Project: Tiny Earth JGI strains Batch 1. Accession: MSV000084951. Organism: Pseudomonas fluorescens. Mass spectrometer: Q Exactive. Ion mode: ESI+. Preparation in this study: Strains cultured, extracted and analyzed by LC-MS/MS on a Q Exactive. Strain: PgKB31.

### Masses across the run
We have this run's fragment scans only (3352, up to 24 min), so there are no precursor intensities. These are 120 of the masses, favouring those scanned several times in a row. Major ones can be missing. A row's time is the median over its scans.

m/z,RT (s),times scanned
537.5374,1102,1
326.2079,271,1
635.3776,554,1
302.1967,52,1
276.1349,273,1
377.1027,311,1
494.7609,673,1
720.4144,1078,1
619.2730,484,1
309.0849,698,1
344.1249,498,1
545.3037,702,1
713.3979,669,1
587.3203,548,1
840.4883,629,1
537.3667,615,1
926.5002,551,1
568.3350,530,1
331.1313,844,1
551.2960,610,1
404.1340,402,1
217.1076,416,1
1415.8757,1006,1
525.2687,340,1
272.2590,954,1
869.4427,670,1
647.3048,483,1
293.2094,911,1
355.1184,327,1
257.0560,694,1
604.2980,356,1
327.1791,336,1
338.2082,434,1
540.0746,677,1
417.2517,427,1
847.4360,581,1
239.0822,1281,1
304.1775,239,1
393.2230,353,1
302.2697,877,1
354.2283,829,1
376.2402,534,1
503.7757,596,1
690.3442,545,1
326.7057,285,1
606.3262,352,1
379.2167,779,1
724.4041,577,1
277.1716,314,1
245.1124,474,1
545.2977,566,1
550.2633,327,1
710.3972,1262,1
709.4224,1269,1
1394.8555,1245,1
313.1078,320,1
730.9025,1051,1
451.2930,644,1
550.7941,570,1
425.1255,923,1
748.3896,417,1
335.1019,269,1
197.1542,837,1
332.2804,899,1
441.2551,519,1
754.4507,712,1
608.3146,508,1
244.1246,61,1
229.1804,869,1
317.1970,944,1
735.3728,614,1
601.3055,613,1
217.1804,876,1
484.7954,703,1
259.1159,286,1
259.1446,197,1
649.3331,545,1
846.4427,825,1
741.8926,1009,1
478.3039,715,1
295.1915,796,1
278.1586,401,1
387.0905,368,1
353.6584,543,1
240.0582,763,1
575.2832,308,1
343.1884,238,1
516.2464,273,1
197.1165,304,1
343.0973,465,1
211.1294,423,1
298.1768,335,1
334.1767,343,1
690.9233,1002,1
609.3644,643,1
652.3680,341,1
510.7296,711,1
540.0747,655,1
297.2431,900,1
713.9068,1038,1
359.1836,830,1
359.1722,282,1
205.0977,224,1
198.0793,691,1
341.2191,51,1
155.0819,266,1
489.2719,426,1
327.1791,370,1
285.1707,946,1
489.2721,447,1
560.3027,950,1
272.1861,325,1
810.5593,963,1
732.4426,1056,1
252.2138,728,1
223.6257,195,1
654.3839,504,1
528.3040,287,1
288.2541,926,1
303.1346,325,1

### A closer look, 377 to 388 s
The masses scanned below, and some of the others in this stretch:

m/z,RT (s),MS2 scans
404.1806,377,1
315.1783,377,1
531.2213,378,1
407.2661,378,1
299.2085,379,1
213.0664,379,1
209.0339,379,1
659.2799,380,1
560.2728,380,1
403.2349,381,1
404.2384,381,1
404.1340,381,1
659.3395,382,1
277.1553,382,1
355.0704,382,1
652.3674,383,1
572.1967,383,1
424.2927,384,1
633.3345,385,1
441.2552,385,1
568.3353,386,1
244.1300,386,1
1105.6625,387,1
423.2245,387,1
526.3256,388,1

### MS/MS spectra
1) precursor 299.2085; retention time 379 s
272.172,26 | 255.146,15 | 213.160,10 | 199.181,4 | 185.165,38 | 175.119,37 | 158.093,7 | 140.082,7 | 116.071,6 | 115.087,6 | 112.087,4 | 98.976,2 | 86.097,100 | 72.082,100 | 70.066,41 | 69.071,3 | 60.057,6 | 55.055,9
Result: Low-mass fragments fit 158.093 C6H12N3O2+, 140.082 C6H10N3O+, 116.071 C5H10NO2+, 115.087 C5H11N2O+, 86.097 C5H12N+.

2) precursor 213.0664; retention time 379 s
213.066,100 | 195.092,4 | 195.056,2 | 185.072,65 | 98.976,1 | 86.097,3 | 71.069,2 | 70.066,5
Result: C12H9N2O2+; most likely C12H8N2O2 as [M+H]+. No structure assigned.
Peaks:
- 213.066: C12H9N2O2+ precursor
- 185.072: C11H9N2O+ (loss of CO)

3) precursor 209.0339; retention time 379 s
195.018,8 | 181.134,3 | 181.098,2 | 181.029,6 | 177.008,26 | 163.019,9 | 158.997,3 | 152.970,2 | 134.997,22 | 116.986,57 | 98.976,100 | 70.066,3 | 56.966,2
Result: Reads as calcium adduct ion (CaC5H13O6+).

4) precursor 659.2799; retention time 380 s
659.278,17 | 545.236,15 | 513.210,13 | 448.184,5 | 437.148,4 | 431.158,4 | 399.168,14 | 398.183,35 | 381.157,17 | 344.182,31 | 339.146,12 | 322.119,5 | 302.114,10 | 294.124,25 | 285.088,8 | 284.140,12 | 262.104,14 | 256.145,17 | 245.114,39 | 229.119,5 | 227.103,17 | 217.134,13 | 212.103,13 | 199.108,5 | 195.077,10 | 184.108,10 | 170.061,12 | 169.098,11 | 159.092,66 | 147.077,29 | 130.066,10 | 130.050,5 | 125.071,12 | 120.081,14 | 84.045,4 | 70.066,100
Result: Likely NC(=O)CCC(NC(=O)C(CC(=O)O)NC(=O)C(Cc1c[nH]c2ccccc12)NC(=O)C1CCCN1C(=O)C(N)CC(N)=O)C(=O)O or a close isomer (C29H38N8O10, [M+H]+).
Peaks:
- 659.278: C29H39N8O10+ precursor
- 545.236: C25H33N6O8+
- 513.210: C24H29N6O7+
- 448.184: C20H26N5O7+
- 437.148: C22H21N4O6+
- 431.158: C20H23N4O7+
- 344.182: C15H26N3O6+
- 339.146: C18H19N4O3+
- 294.124: C17H16N3O2+
- 285.088: C15H13N2O4+
- 284.140: C16H18N3O2+
- 262.104: C9H16N3O6+
- 256.145: C15H18N3O+
- 245.114: C10H17N2O5+
- 229.119: C10H17N2O4+
- 227.103: C10H15N2O4+
- 217.134: C13H17N2O+
- 212.103: C9H14N3O3+
- 199.108: C9H15N2O3+
- 195.077: C9H11N2O3+
- 184.108: C8H14N3O2+
- 170.061: C11H8NO+
- 169.098: C8H13N2O2+
- 159.092: C10H11N2+
- 147.077: C5H11N2O3+
- 130.066: C9H8N+
- 130.050: C5H8NO3+
- 125.071: C6H9N2O+
- 120.081: C8H10N+
- 84.045: C4H6NO+
- 70.066: C4H8N+

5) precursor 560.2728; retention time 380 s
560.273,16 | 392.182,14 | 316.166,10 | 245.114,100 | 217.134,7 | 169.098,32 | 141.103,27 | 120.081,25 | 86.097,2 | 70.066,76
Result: [M+H]+ of C27H37N5O8; a weak lead is CC(N)C(=O)N1CCCC1C(=O)NC(Cc1ccccc1)C(=O)N1CCCC1C(=O)NC(CCC(=O)O)C(=O)O or something close to it.
Peaks:
- 560.273: C27H38N5O8+ precursor
- 392.182: C19H26N3O6+
- 316.166: C17H22N3O3+
- 245.114: C10H17N2O5+
- 217.134: C13H17N2O+
- 169.098: C8H13N2O2+
- 141.103: C7H13N2O+
- 120.081: C8H10N+
- 70.066: C4H8N+

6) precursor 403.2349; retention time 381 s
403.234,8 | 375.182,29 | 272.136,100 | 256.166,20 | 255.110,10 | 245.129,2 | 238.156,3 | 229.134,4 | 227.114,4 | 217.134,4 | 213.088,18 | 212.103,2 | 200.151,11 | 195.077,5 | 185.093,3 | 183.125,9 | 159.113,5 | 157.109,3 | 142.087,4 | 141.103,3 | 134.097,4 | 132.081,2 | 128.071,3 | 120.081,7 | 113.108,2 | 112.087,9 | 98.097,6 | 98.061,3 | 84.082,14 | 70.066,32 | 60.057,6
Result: Ion formula C21H31N4O4+; adduct and structure open. This scan alone may not settle the call. Some main peaks are unassigned, so the spectrum may be mixed.

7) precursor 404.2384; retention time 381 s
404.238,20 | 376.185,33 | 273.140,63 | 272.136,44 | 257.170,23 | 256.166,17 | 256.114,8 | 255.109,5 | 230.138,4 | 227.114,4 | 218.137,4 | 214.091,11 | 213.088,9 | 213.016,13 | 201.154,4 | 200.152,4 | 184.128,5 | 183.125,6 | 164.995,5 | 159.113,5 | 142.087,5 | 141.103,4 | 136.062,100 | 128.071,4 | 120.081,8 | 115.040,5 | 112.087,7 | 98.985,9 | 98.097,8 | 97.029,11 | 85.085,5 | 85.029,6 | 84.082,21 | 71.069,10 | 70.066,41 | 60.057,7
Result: Best ion formula, uncertain: C21H31N4O4+. The selected precursor is its M+1 isotope peak.

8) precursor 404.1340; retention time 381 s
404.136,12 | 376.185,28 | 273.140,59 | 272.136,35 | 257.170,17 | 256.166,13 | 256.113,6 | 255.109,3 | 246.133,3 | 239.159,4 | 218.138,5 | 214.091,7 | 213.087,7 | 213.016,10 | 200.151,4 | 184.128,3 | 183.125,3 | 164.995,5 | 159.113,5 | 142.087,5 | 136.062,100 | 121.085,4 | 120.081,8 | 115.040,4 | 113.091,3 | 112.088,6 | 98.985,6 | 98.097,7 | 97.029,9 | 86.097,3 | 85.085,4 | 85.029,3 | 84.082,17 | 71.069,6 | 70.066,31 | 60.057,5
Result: [M+H]+ of C14H22N5O7P; a weak lead is B-Factor, CCCCOP(=O)(O)OC1C(CO)OC(n2cnc3c(N)ncnc32)C1O or something close to it.
Peaks:
- 404.136: C14H23N5O7P+ precursor
- 272.136: C10H18N5O4+
- 256.166: C12H22N3O3+
- 213.087: C9H13N2O4+
- 213.016: C5H10O7P+
- 164.995: C4H6O5P+
- 159.113: C7H15N2O2+
- 136.062: C5H6N5+
- 120.081: C8H10N+
- 112.088: C5H10N3+
- 98.985: H4O4P+
- 98.097: C6H12N+
- 97.029: C5H5O2+
- 84.082: C5H10N+
- 70.066: C4H8N+

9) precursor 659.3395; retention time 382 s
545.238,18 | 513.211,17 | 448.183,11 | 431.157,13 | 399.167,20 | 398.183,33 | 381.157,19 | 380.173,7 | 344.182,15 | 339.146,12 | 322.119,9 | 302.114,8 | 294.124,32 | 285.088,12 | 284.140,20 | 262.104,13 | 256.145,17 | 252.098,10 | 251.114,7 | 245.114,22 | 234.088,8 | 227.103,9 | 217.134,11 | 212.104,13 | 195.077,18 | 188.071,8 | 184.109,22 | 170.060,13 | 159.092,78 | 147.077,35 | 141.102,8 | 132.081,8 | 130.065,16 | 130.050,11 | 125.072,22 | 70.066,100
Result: Low-mass fragments fit 159.092 C10H11N2+, 147.077 C5H11N2O3+, 141.102 C7H13N2O+, 132.081 C9H10N+, 130.065 C9H8N+, 130.050 C5H8NO3+, 125.072 C6H9N2O+.

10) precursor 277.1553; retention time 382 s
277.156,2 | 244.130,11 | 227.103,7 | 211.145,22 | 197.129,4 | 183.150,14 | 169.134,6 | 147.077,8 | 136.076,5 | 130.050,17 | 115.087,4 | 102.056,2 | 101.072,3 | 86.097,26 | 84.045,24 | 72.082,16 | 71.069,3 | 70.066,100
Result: [M+H]+ of C15H20N2O3; a weak lead is Cyclo(Tyr-Leu), CC(C)CC1NC(=O)C(Cc2ccc(O)cc2)NC1=O or something close to it.
Peaks:
- 277.156: C15H21N2O3+ precursor
- 211.145: C11H19N2O2+ (loss of C4H2O)
- 197.129: C10H17N2O2+ (loss of C5H4O)
- 169.134: C9H17N2O+
- 147.077: C5H11N2O3+
- 136.076: C8H10NO+
- 130.050: C5H8NO3+
- 115.087: C5H11N2O+
- 86.097: C5H12N+
- 84.045: C4H6NO+
- 72.082: C4H10N+
- 70.066: C4H8N+
Candidates for C15H20N2O3 [M+H]+, with the chance of each:
- Cyclo(Tyr-Leu), CC(C)CC1NC(=O)C(Cc2ccc(O)cc2)NC1=O, p=0.19
- CCC(C)C1NC(=O)C(Cc2ccc(O)cc2)NC1=O, p=0.13
- not listed, p=0.68

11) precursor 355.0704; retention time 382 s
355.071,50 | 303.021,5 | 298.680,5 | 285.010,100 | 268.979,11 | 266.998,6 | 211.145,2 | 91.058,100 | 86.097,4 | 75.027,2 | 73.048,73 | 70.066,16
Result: Likely siloxane background ion.

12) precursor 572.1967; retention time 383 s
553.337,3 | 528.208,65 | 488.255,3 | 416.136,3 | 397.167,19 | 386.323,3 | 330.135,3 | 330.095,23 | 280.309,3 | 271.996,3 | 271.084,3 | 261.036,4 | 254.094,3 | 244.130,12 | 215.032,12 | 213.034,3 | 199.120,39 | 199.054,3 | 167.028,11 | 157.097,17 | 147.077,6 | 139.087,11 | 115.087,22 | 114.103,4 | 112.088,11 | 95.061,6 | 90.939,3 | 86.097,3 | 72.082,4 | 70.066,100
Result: Losses from the precursor: CO2 to 528.208. Low-mass fragments fit 157.097 C7H13N2O2+, 147.077 C5H11N2O3+, 139.087 C7H11N2O+, 115.087 C5H11N2O+, 112.088 C5H10N3+, 95.061 C5H7N2+.

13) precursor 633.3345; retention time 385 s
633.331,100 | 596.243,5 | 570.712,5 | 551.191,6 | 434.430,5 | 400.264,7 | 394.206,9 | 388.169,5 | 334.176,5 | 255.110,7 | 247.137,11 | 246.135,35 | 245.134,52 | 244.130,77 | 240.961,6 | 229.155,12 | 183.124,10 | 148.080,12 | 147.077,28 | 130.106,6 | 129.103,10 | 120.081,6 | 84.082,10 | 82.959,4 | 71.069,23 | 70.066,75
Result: Low-mass fragments fit 147.077 C5H11N2O3+, 129.103 C6H13N2O+, 120.081 C8H10N+, 84.082 C5H10N+.

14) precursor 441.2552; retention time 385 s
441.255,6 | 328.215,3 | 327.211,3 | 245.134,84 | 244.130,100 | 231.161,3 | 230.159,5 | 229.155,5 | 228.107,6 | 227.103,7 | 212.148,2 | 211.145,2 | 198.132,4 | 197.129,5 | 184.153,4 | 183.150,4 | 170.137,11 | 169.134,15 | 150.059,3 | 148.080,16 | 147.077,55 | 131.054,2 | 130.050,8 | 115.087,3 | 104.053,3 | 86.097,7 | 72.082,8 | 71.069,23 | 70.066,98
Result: C20H34N5O6+; most likely C20H33N5O6 as [M+H]+. No structure assigned. The selected precursor is its M+1 isotope peak.

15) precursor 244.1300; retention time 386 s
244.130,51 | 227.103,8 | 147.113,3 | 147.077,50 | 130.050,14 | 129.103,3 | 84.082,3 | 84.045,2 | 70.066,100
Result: Likely Pro-Gln, NC(=O)CCC(NC(=O)C1CCCN1)C(=O)O or a close isomer (C10H17N3O4, [M+H]+). Class: Carboxylic acids and derivatives.
Peaks:
- 244.130: C10H18N3O4+ precursor
- 227.103: C10H15N2O4+ (loss of NH3)
- 147.077: C5H11N2O3+ (loss of C5H7NO)
- 130.050: C5H8NO3+
- 70.066: C4H8N+
Candidates for C10H17N3O4 [M+H]+, with the chance of each:
- Pro-Gln, NC(=O)CCC(NC(=O)C1CCCN1)C(=O)O, p=0.42
- not listed, p=0.58

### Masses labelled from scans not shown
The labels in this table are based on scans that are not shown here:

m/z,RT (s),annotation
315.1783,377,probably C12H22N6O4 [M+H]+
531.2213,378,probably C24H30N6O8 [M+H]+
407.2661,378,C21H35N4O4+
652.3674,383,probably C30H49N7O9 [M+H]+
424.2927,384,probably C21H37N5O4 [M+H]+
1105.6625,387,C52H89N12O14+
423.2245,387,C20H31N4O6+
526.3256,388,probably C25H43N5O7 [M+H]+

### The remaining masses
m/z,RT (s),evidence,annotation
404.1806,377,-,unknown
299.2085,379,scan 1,unknown
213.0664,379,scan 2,probably C12H8N2O2 [M+H]+
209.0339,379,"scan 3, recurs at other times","probably a calcium adduct ion (perhaps background, or a peak's tail)"
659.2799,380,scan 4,"likely NC(=O)CCC(NC(=O)C(CC(=O)O)NC(=O)C(Cc1c[nH]c2ccccc12)NC(=O)C1CCCN1C(=O)C(N)CC(N)=O)C(=O)O or an isomer, C29H38N8O10 [M+H]+"
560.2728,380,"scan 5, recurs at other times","tentatively CC(N)C(=O)N1CCCC1C(=O)NC(Cc1ccccc1)C(=O)N1CCCC1C(=O)NC(CCC(=O)O)C(=O)O or an isomer, C27H37N5O8 [M+H]+ (perhaps background, or a peak's tail)"
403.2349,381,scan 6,probably C21H31N4O4+ (the spectrum may be mixed)
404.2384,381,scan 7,perhaps an isotope peak of C21H31N4O4+
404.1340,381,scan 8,"tentatively B-Factor or an isomer, C14H22N5O7P [M+H]+"
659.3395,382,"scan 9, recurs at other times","unknown (perhaps background, or a peak's tail)"
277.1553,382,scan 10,"tentatively Cyclo(Tyr-Leu) or an isomer, C15H20N2O3 [M+H]+"
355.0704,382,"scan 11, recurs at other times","probably a siloxane background ion (perhaps background, or a peak's tail)"
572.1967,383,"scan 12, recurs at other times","unknown (perhaps background, or a peak's tail)"
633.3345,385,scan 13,unknown
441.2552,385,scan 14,perhaps an isotope peak of C20H34N5O6+
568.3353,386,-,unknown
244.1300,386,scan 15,"likely Pro-Gln or an isomer, C10H17N3O4 [M+H]+"